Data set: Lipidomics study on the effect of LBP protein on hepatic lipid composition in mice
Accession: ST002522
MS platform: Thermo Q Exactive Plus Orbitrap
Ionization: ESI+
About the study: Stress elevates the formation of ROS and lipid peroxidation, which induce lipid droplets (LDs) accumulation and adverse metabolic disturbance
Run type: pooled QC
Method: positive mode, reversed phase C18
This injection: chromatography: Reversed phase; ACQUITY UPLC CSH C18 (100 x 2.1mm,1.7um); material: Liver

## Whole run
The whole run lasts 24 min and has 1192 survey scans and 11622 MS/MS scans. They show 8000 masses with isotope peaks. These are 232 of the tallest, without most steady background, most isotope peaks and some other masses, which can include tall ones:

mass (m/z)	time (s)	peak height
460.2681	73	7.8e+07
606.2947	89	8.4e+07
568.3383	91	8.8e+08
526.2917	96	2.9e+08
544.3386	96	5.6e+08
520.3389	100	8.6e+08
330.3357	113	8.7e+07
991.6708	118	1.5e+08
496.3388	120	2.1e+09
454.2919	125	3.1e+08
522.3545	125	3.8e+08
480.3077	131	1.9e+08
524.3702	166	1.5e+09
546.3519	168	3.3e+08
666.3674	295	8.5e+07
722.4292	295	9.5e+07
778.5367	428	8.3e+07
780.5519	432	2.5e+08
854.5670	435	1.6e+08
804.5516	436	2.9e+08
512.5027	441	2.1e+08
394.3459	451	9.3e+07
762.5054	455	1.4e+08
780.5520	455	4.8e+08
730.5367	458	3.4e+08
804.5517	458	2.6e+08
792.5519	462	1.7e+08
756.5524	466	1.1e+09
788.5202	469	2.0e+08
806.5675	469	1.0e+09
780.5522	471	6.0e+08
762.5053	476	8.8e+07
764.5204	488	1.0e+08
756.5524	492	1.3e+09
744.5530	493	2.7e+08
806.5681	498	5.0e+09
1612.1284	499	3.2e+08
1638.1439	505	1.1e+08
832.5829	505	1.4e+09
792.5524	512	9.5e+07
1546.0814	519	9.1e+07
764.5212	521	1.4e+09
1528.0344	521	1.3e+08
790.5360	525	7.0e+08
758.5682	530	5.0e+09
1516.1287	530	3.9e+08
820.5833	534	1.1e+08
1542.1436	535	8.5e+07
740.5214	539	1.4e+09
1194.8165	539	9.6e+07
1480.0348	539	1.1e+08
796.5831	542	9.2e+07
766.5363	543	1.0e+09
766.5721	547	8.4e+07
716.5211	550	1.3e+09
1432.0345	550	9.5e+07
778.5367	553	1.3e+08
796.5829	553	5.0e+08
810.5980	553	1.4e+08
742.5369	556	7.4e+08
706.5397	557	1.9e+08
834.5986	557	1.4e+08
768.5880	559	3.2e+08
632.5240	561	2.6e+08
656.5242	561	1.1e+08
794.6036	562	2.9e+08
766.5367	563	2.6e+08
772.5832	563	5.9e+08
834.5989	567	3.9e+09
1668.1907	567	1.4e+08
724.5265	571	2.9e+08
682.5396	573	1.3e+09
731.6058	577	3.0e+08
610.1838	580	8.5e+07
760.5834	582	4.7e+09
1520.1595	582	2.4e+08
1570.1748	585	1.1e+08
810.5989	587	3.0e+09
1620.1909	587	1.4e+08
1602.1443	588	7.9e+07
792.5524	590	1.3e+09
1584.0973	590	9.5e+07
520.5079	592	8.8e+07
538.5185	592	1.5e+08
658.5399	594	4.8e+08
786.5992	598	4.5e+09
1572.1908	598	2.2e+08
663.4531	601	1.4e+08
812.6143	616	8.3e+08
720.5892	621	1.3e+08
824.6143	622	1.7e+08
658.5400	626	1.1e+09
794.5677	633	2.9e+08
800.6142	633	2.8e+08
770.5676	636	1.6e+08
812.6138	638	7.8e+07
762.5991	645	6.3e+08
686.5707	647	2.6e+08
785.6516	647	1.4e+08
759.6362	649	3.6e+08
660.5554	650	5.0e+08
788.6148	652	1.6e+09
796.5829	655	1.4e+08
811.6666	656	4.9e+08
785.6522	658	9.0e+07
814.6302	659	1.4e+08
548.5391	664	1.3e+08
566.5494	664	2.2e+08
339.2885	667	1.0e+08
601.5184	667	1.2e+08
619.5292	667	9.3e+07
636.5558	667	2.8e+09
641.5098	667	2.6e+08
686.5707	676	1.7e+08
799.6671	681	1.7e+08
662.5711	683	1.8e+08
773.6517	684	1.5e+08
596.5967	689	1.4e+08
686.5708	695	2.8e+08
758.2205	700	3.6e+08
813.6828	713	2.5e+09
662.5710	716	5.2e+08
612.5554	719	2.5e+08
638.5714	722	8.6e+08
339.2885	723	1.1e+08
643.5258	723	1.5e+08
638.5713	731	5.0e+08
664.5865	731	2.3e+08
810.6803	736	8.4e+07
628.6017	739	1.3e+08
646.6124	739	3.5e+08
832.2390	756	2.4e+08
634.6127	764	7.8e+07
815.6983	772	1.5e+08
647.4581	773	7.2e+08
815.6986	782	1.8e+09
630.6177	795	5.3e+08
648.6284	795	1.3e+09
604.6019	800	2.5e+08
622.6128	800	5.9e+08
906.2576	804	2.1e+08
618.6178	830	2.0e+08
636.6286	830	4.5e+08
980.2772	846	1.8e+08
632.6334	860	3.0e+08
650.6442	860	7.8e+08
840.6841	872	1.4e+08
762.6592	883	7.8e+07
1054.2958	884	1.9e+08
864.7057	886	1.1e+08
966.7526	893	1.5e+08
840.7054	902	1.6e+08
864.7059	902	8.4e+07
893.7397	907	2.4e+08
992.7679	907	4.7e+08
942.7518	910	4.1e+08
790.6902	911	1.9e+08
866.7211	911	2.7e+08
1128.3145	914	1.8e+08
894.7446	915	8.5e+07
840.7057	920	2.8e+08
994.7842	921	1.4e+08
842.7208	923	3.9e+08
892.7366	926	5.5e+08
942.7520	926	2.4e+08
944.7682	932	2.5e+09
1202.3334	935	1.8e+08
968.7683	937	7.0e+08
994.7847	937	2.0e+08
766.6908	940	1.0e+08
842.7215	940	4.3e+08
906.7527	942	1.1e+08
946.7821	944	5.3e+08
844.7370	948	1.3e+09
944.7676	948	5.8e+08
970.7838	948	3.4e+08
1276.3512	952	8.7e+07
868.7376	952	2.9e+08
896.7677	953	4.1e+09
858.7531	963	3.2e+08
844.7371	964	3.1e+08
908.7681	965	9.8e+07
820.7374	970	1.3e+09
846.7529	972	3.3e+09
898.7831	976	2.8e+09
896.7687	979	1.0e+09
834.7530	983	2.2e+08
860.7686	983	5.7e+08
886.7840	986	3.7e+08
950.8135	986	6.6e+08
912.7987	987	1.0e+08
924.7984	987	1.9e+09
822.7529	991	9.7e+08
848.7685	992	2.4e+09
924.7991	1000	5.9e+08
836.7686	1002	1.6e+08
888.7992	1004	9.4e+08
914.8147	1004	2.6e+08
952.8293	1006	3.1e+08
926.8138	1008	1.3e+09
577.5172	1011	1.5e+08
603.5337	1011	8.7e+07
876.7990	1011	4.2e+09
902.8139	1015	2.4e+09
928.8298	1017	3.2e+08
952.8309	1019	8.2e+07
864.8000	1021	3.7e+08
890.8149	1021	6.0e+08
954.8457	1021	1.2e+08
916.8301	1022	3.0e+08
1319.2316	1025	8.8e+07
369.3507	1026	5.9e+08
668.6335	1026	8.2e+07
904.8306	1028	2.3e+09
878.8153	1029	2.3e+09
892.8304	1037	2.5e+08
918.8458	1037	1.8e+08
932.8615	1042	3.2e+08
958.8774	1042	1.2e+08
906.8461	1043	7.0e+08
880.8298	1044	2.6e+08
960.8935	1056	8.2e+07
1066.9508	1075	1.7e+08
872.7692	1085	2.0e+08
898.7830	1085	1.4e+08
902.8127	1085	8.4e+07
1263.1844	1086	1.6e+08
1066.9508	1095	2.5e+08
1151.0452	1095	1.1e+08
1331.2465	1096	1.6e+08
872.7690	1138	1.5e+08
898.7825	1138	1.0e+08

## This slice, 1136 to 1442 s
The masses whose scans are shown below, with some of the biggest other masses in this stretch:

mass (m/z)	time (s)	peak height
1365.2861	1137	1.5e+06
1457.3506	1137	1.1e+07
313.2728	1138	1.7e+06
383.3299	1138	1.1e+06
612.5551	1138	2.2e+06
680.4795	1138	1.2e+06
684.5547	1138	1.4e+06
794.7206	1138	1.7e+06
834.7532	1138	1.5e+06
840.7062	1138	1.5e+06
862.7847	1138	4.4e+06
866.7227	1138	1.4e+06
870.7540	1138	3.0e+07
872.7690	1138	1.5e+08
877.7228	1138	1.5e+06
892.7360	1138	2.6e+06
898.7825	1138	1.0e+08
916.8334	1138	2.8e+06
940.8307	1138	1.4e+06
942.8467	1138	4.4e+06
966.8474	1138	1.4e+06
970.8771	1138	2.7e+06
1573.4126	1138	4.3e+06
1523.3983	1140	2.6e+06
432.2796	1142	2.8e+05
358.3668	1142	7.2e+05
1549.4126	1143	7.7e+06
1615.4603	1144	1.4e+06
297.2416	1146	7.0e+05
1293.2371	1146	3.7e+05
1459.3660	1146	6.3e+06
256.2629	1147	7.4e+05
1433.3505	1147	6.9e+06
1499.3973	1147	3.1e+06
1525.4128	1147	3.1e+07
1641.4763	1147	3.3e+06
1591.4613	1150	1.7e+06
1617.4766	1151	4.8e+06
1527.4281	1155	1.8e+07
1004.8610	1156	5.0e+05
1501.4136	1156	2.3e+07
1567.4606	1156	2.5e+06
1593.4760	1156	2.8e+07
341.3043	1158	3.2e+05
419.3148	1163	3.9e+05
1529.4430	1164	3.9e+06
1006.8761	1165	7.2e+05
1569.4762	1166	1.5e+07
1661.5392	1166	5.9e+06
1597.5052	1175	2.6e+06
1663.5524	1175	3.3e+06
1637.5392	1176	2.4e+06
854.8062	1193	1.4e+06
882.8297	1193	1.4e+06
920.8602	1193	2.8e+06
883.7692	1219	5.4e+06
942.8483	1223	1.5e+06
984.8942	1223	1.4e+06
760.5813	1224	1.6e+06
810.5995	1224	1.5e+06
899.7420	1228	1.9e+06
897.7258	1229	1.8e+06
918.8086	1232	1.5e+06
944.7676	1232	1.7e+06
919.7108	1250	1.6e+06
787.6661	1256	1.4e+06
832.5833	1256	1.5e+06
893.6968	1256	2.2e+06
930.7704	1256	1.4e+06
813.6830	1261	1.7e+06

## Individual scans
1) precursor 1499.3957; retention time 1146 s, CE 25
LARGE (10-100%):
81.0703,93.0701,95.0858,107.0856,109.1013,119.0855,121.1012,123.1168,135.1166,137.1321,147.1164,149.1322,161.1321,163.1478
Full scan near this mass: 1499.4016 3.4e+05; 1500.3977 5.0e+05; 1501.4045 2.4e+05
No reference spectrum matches. No confident formula. By mass alone: 163.1478 C12H19+, 161.1321 C12H17+, 149.1322 C11H17+, 147.1164 C11H15+, 137.1321 C10H17+, 135.1166 C10H15+, 123.1168 C9H15+, 121.1012 C9H13+, 119.0855 C9H11+, 109.1013 C8H13+, 107.0856 C8H11+, 95.0858 C7H11+, 93.0701 C7H9+, 81.0703 C6H9+.

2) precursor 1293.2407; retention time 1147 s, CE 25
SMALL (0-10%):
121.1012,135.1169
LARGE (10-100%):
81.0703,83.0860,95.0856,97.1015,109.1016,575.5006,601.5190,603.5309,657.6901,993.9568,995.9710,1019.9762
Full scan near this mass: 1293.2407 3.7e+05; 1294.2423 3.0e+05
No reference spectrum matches. No confident formula. By mass alone: 135.1169 C10H15+, 121.1012 C9H13+, 109.1016 C8H13+, 97.1015 C7H13+, 95.0856 C7H11+, 83.0860 C6H11+, 81.0703 C6H9+.

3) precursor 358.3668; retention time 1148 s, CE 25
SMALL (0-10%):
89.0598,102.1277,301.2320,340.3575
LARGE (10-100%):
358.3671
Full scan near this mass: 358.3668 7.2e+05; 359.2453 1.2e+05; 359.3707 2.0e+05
Composition C22H48NO2+; not identified further.

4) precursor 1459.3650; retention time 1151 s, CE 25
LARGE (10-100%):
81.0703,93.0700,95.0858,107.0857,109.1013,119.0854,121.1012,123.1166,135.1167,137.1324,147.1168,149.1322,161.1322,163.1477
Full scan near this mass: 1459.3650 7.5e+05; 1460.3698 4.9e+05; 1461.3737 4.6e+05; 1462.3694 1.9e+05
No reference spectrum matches. No confident formula. By mass alone: 163.1477 C12H19+, 161.1322 C12H17+, 149.1322 C11H17+, 147.1168 C11H15+, 137.1324 C10H17+, 135.1167 C10H15+, 123.1166 C9H15+, 121.1012 C9H13+, 119.0854 C9H11+, 109.1013 C8H13+, 107.0857 C8H11+, 95.0858 C7H11+, 93.0700 C7H9+, 81.0703 C6H9+.

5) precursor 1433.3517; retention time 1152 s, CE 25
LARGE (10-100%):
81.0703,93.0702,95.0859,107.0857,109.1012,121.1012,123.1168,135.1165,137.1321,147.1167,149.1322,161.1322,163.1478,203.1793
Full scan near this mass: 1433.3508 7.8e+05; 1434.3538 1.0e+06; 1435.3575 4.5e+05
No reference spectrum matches. No confident formula. By mass alone: 163.1478 C12H19+, 161.1322 C12H17+, 149.1322 C11H17+, 147.1167 C11H15+, 137.1321 C10H17+, 135.1165 C10H15+, 123.1168 C9H15+, 121.1012 C9H13+, 109.1012 C8H13+, 107.0857 C8H11+, 95.0859 C7H11+, 93.0702 C7H9+, 81.0703 C6H9+.

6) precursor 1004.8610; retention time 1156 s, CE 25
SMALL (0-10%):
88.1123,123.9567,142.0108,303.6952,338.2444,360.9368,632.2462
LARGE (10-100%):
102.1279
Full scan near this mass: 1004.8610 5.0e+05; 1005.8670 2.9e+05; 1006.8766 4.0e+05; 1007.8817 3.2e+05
Best ion formula, uncertain: C65H114NO6+. Confidence 0.71.

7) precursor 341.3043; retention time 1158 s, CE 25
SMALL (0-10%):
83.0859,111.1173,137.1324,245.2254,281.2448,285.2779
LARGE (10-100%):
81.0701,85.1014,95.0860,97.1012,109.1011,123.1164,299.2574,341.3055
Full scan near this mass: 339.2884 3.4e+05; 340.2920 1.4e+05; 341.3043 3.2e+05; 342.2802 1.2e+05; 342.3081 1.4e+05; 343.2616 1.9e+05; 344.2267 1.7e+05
Likely the lipid MG 18:0 (C21H42O4, [M+H-H2O]+). Confidence 0.86.
Peaks: 81.0701 C6H9+; 83.0859 C6H11+; 85.1014 C6H13+; 95.0860 C7H11+; 97.1012 C7H13+; 109.1011 C8H13+; 111.1173 C8H15+; 123.1164 C9H15+; 137.1324 C10H17+; 299.2574 C18H35O3+ loss of C3H6; 341.3055 C21H41O3+ (precursor)

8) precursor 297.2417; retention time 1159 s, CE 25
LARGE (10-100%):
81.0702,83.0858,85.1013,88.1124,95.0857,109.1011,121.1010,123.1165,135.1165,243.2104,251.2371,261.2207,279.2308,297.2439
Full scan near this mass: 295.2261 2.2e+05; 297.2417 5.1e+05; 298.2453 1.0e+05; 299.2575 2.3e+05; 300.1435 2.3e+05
Composition C18H33O3+; not identified further. Confidence 1.00.
Peaks: 81.0702 C6H9+; 83.0858 C6H11+; 85.1013 C6H13+; 95.0857 C7H11+; 109.1011 C8H13+; 121.1010 C9H13+; 123.1165 C9H15+; 135.1165 C10H15+; 243.2104 C18H27+ loss of 3 H2O; 251.2371 C17H31O+ loss of CH2O2; 261.2207 C18H29O+ loss of 2 H2O; 297.2439 C18H33O3+ (precursor)

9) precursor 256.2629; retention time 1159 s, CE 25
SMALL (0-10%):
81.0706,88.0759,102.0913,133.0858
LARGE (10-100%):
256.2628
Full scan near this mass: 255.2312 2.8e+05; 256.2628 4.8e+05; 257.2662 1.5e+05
Likely Palmitamide, CCCCCCCCCCCCCCCC(N)=O or a close isomer (C16H33NO, [M+H]+). Confidence 0.80.
Ranked candidates for C16H33NO [M+H]+: 38% Palmitamide, CCCCCCCCCCCCCCCC(N)=O; 5% 4-Dodecylmorpholine, CCCCCCCCCCCCN1CCOCC1; 57% other
Peaks: 81.0706 C6H9+; 88.0759 C4H10NO+; 102.0913 C5H12NO+; 256.2628 C16H34NO+ (precursor)

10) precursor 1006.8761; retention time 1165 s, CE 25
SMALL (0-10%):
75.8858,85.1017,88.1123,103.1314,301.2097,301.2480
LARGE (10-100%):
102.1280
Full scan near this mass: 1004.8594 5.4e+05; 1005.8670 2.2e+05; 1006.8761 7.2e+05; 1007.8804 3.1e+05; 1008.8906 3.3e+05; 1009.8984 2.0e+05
Best ion formula, uncertain: C63H117NNaO6+. This ion alone may not settle the call. Confidence 0.84.
Peaks: 102.1280 C6H16N+

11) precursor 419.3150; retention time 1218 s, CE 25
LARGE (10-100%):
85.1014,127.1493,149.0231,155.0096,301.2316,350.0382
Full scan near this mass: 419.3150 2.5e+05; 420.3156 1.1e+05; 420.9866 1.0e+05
Likely formula C26H42O4 ([M+H]+, ion C26H43O4+). Confidence 0.96. Likely class: Benzene and substituted derivatives.
Peaks: 85.1014 C6H13+; 127.1493 C9H19+; 149.0231 C8H5O3+

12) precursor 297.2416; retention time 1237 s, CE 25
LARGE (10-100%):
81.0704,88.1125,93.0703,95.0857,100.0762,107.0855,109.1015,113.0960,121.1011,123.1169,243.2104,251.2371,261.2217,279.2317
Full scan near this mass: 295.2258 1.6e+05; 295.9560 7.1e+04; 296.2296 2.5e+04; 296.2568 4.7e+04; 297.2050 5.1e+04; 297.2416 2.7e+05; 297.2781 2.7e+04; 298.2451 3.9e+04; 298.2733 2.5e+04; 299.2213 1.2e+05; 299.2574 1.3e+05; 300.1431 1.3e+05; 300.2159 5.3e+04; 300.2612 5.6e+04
Composition C18H33O3+; not identified further. Confidence 1.00.
Peaks: 81.0704 C6H9+; 93.0703 C7H9+; 95.0857 C7H11+; 107.0855 C8H11+; 109.1015 C8H13+; 113.0960 C7H13O+; 121.1011 C9H13+; 123.1169 C9H15+; 243.2104 C18H27+ loss of 3 H2O; 251.2371 C17H31O+ loss of CH2O2; 261.2217 C18H29O+ loss of 2 H2O; 279.2317 C18H31O2+ loss of H2O

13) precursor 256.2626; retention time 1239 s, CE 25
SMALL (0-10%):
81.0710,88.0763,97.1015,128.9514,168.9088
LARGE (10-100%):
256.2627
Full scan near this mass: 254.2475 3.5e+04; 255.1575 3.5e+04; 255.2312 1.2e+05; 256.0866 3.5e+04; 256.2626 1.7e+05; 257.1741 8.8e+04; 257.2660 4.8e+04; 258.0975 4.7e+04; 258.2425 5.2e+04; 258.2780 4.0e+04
Composition C16H34NO+; not identified further. Confidence 0.92.
Ranked candidates for C16H33NO [M+H]+: 32% Palmitamide, CCCCCCCCCCCCCCCC(N)=O; 68% other
Peaks: 81.0710 C6H9+; 88.0763 C4H10NO+; 97.1015 C7H13+; 256.2627 C16H34NO+ (precursor)

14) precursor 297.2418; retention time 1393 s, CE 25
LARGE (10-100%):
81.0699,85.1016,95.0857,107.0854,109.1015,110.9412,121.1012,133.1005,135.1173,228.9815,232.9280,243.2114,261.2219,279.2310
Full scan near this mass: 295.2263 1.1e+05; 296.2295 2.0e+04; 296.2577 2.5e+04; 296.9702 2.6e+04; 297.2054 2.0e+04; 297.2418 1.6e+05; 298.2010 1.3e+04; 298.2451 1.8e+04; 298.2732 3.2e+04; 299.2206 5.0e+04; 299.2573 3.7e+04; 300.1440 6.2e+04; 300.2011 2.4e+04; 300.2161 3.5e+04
Composition C18H33O3+; not identified further. Confidence 1.00.
Peaks: 81.0699 C6H9+; 85.1016 C6H13+; 95.0857 C7H11+; 107.0854 C8H11+; 109.1015 C8H13+; 121.1012 C9H13+; 133.1005 C10H13+; 135.1173 C10H15+; 243.2114 C18H27+ loss of 3 H2O; 261.2219 C18H29O+ loss of 2 H2O

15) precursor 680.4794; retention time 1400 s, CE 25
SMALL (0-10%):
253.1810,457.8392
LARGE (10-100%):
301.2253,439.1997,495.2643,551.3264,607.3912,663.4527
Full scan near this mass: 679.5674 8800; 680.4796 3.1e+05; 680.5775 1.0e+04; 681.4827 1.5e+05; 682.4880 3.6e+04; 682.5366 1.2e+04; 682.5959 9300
Composition C42H67NO4P+; not identified further. This ion alone may not settle the call.

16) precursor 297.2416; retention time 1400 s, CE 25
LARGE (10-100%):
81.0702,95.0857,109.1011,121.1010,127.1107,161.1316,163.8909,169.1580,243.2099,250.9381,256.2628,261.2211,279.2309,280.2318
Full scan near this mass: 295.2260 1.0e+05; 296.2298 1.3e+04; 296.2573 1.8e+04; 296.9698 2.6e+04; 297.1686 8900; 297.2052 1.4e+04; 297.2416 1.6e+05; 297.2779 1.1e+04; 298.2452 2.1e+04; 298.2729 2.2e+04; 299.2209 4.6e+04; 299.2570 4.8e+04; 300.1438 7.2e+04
Composition C18H33O3+; not identified further. This scan alone may not settle the call.

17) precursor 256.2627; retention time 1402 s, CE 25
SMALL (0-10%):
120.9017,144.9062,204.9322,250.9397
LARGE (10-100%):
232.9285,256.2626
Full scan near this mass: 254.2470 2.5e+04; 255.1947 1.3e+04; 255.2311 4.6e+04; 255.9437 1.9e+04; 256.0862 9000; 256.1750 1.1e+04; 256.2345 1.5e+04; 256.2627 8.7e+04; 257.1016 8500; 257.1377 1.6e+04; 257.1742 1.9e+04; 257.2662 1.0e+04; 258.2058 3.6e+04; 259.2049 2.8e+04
Best ion formula, uncertain: C16H34NO+.

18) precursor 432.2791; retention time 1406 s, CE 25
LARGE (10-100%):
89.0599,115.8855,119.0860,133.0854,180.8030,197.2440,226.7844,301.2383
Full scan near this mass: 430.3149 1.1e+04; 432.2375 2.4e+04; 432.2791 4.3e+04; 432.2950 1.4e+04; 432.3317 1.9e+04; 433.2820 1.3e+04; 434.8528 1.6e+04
Best ion formula, uncertain: C18H42NO10+. Confidence 0.59. The spectrum may be mixed.
Peaks: 89.0599 C4H9O2+; 119.0860 C9H11+; 133.0854 C6H13O3+; 301.2383 C17H33O4+

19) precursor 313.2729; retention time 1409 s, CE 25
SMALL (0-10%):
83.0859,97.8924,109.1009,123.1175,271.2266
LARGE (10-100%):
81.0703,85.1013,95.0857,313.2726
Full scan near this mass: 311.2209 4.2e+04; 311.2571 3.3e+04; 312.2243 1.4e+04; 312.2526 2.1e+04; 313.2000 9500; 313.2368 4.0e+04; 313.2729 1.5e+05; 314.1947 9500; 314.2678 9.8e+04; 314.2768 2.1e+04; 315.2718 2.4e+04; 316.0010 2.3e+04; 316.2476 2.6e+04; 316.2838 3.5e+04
Composition C19H37O3+; not identified further. Confidence 1.00. Likely class: Glycerolipids.
Peaks: 81.0703 C6H9+; 83.0859 C6H11+; 85.1013 C6H13+; 95.0857 C7H11+; 109.1009 C8H13+; 123.1175 C9H15+; 271.2266 C16H31O3+ loss of C3H6; 313.2726 C19H37O3+ (precursor)

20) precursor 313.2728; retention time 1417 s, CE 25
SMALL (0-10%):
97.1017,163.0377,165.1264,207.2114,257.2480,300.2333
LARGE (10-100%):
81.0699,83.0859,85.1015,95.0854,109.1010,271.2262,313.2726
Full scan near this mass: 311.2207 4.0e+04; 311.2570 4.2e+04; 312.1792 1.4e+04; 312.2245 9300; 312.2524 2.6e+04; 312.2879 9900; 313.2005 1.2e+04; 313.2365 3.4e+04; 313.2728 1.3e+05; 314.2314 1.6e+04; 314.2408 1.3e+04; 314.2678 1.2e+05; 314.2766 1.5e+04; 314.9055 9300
Composition C19H37O3+; not identified further. Confidence 1.00. Likely class: Glycerolipids. Possibly formed in the source.
Peaks: 81.0699 C6H9+; 83.0859 C6H11+; 85.1015 C6H13+; 95.0854 C7H11+; 97.1017 C7H13+; 109.1010 C8H13+; 207.2114 C15H27+; 257.2480 C16H33O2+ loss of C3H4O; 271.2262 C16H31O3+ loss of C3H6; 313.2726 C19H37O3+ (precursor)

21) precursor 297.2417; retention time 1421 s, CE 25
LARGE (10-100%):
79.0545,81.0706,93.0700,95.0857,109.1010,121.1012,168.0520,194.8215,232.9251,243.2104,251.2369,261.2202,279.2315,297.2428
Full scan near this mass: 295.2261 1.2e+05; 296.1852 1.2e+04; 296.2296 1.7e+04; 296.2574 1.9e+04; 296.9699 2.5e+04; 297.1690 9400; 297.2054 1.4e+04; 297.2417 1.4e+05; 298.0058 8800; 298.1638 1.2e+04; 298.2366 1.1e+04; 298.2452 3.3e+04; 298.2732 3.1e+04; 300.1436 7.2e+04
Composition C18H33O3+; not identified further. Confidence 1.00.
Peaks: 79.0545 C6H7+; 81.0706 C6H9+; 93.0700 C7H9+; 95.0857 C7H11+; 109.1010 C8H13+; 121.1012 C9H13+; 243.2104 C18H27+ loss of 3 H2O; 251.2369 C17H31O+ loss of CH2O2; 279.2315 C18H31O2+ loss of H2O; 297.2428 C18H33O3+ (precursor)

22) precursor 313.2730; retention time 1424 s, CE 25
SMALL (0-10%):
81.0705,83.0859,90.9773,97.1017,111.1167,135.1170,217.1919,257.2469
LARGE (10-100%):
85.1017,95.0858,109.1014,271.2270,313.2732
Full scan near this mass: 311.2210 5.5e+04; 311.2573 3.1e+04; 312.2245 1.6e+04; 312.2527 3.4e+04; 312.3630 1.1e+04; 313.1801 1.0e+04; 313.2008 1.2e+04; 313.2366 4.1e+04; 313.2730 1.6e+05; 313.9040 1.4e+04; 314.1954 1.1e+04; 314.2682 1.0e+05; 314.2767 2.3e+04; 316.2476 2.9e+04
Composition C19H37O3+; not identified further. Possibly formed in the source. Confidence 1.00.
Peaks: 81.0705 C6H9+; 83.0859 C6H11+; 85.1017 C6H13+; 95.0858 C7H11+; 97.1017 C7H13+; 109.1014 C8H13+; 111.1167 C8H15+; 135.1170 C10H15+; 257.2469 C16H33O2+ loss of C3H4O; 271.2270 C16H31O3+ loss of C3H6; 313.2732 C19H37O3+ (precursor)

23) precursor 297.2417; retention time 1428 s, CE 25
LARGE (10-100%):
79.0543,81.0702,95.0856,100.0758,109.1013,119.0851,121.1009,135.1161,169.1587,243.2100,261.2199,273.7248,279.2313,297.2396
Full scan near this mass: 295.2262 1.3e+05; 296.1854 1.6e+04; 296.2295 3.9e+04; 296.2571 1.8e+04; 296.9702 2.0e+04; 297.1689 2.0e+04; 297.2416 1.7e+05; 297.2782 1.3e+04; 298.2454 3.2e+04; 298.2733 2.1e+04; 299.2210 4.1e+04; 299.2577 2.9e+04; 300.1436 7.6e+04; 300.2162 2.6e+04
Composition C18H33O3+; not identified further. Confidence 1.00.
Peaks: 79.0543 C6H7+; 81.0702 C6H9+; 95.0856 C7H11+; 109.1013 C8H13+; 119.0851 C9H11+; 121.1009 C9H13+; 169.1587 C11H21O+; 279.2313 C18H31O2+ loss of H2O; 297.2396 C18H33O3+ (precursor)

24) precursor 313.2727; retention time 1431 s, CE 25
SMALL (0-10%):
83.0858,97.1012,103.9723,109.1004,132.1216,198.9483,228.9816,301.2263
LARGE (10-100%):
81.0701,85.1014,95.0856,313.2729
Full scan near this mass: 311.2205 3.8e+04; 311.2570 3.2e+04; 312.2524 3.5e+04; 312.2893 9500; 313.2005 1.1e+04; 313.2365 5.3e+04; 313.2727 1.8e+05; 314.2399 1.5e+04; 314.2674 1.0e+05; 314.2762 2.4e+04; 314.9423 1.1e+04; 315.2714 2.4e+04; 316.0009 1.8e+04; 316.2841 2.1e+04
Composition C19H37O3+; not identified further. Confidence 1.00. Likely class: Glycerolipids. Possibly formed in the source.
Peaks: 81.0701 C6H9+; 83.0858 C6H11+; 85.1014 C6H13+; 95.0856 C7H11+; 97.1012 C7H13+; 313.2729 C19H37O3+ (precursor)

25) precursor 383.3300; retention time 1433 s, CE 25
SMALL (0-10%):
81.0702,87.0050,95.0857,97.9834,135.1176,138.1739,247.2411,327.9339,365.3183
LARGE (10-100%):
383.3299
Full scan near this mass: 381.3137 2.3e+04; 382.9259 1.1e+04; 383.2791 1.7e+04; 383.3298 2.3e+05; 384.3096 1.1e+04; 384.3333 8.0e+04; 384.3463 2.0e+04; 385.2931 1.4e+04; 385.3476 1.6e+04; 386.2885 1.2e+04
Composition C27H43O+; not identified further.

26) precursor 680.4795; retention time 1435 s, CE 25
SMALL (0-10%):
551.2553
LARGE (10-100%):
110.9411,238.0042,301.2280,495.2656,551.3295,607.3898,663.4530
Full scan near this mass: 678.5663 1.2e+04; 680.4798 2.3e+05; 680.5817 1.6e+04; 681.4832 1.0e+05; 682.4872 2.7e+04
Likely Tris(2,4-di-tert-butylphenyl)phosphate, CC(C)(C)c1ccc(OP(=O)(Oc2ccc(C(C)(C)C)cc2C(C)(C)C)Oc2ccc(C(C)(C)C)cc2C(C)(C)C)c(C(C)(C)C)c1 or a close isomer (C42H63O4P, [M+NH4]+). Confidence 0.74. Likely class: Organic phosphoric acids and derivatives.
Ranked candidates for C42H63O4P [M+NH4]+: 35% Tris(2,4-di-tert-butylphenyl)phosphate, CC(C)(C)c1ccc(OP(=O)(Oc2ccc(C(C)(C)C)cc2C(C)(C)C)Oc2ccc(C(C)(C)C)cc2C(C)(C)C)c(C(C)(C)C)c1; 4% tris(3,5-ditert-butylphenyl) phosphate, CC(C)(C)c1cc(OP(=O)(Oc2cc(C(C)(C)C)cc(C(C)(C)C)c2)Oc2cc(C(C)(C)C)cc(C(C)(C)C)c2)cc(C(C)(C)C)c1; 61% other
Peaks: 495.2656 C30H40O4P+; 551.3295 C34H48O4P+; 607.3898 C38H56O4P+ loss of C4H11N; 663.4530 C42H64O4P+ loss of NH3

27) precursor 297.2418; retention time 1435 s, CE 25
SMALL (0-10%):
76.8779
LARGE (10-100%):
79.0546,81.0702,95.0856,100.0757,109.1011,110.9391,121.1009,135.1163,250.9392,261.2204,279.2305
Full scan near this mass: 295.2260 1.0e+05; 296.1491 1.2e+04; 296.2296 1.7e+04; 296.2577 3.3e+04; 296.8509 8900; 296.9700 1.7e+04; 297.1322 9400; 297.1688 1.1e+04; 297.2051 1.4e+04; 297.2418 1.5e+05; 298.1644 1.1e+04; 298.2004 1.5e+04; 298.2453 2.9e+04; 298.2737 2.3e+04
Composition C18H33O3+; not identified further. This scan alone may not settle the call.

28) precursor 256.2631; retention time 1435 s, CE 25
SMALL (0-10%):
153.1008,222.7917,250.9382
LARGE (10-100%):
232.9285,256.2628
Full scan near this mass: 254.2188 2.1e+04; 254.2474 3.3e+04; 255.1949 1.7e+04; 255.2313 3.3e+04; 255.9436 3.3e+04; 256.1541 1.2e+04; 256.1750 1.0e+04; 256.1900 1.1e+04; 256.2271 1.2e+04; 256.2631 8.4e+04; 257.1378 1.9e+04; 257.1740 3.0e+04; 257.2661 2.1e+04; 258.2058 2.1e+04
Best ion formula, uncertain: C16H34NO+.

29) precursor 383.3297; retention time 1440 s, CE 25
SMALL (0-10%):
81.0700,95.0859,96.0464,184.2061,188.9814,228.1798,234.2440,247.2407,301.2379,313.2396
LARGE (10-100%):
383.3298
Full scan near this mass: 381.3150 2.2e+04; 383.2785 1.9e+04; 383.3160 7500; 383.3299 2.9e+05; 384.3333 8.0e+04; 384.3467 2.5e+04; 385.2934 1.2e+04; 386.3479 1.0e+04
Composition C27H43O+; not identified further. This scan alone may not settle the call.

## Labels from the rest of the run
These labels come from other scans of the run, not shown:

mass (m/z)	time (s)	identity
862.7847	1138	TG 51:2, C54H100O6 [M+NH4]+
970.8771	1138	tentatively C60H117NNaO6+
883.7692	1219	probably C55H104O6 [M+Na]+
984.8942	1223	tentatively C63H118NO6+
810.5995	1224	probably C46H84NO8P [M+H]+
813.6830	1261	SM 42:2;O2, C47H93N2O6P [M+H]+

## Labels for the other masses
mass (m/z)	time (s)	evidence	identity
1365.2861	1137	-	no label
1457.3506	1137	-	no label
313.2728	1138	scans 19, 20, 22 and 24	C19H37O3+
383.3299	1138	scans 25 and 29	probably C27H43O+
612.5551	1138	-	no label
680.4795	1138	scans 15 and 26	likely Tris(2,4-di-tert-butylphenyl)phosphate or an isomer, C42H63O4P [M+NH4]+, usually a lab contaminant
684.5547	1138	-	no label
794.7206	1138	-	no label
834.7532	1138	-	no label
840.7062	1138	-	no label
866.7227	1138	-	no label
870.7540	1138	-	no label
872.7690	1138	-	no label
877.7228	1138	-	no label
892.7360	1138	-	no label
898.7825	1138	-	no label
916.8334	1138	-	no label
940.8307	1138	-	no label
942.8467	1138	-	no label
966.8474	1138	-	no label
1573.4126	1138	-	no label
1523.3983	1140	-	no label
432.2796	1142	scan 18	tentatively C18H42NO10+ (the spectrum may be mixed)
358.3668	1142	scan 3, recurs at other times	probably C22H48NO2+ (perhaps background, or a peak's tail)
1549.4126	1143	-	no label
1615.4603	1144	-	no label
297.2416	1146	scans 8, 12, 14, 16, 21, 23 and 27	C18H33O3+
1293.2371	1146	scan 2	no label
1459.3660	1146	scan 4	no label
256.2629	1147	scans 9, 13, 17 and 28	likely Palmitamide or an isomer, C16H33NO [M+H]+, usually a lab contaminant
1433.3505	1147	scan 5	no label
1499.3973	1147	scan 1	no label
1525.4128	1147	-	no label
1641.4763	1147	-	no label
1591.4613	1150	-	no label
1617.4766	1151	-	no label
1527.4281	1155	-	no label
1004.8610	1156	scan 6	tentatively C65H114NO6+
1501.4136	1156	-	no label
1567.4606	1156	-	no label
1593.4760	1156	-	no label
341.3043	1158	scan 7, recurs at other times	likely MG 18:0, C21H42O4 [M+H-H2O]+ (perhaps background, or a peak's tail)
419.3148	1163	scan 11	probably C26H42O4 [M+H]+
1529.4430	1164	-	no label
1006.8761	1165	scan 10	tentatively C63H117NNaO6+
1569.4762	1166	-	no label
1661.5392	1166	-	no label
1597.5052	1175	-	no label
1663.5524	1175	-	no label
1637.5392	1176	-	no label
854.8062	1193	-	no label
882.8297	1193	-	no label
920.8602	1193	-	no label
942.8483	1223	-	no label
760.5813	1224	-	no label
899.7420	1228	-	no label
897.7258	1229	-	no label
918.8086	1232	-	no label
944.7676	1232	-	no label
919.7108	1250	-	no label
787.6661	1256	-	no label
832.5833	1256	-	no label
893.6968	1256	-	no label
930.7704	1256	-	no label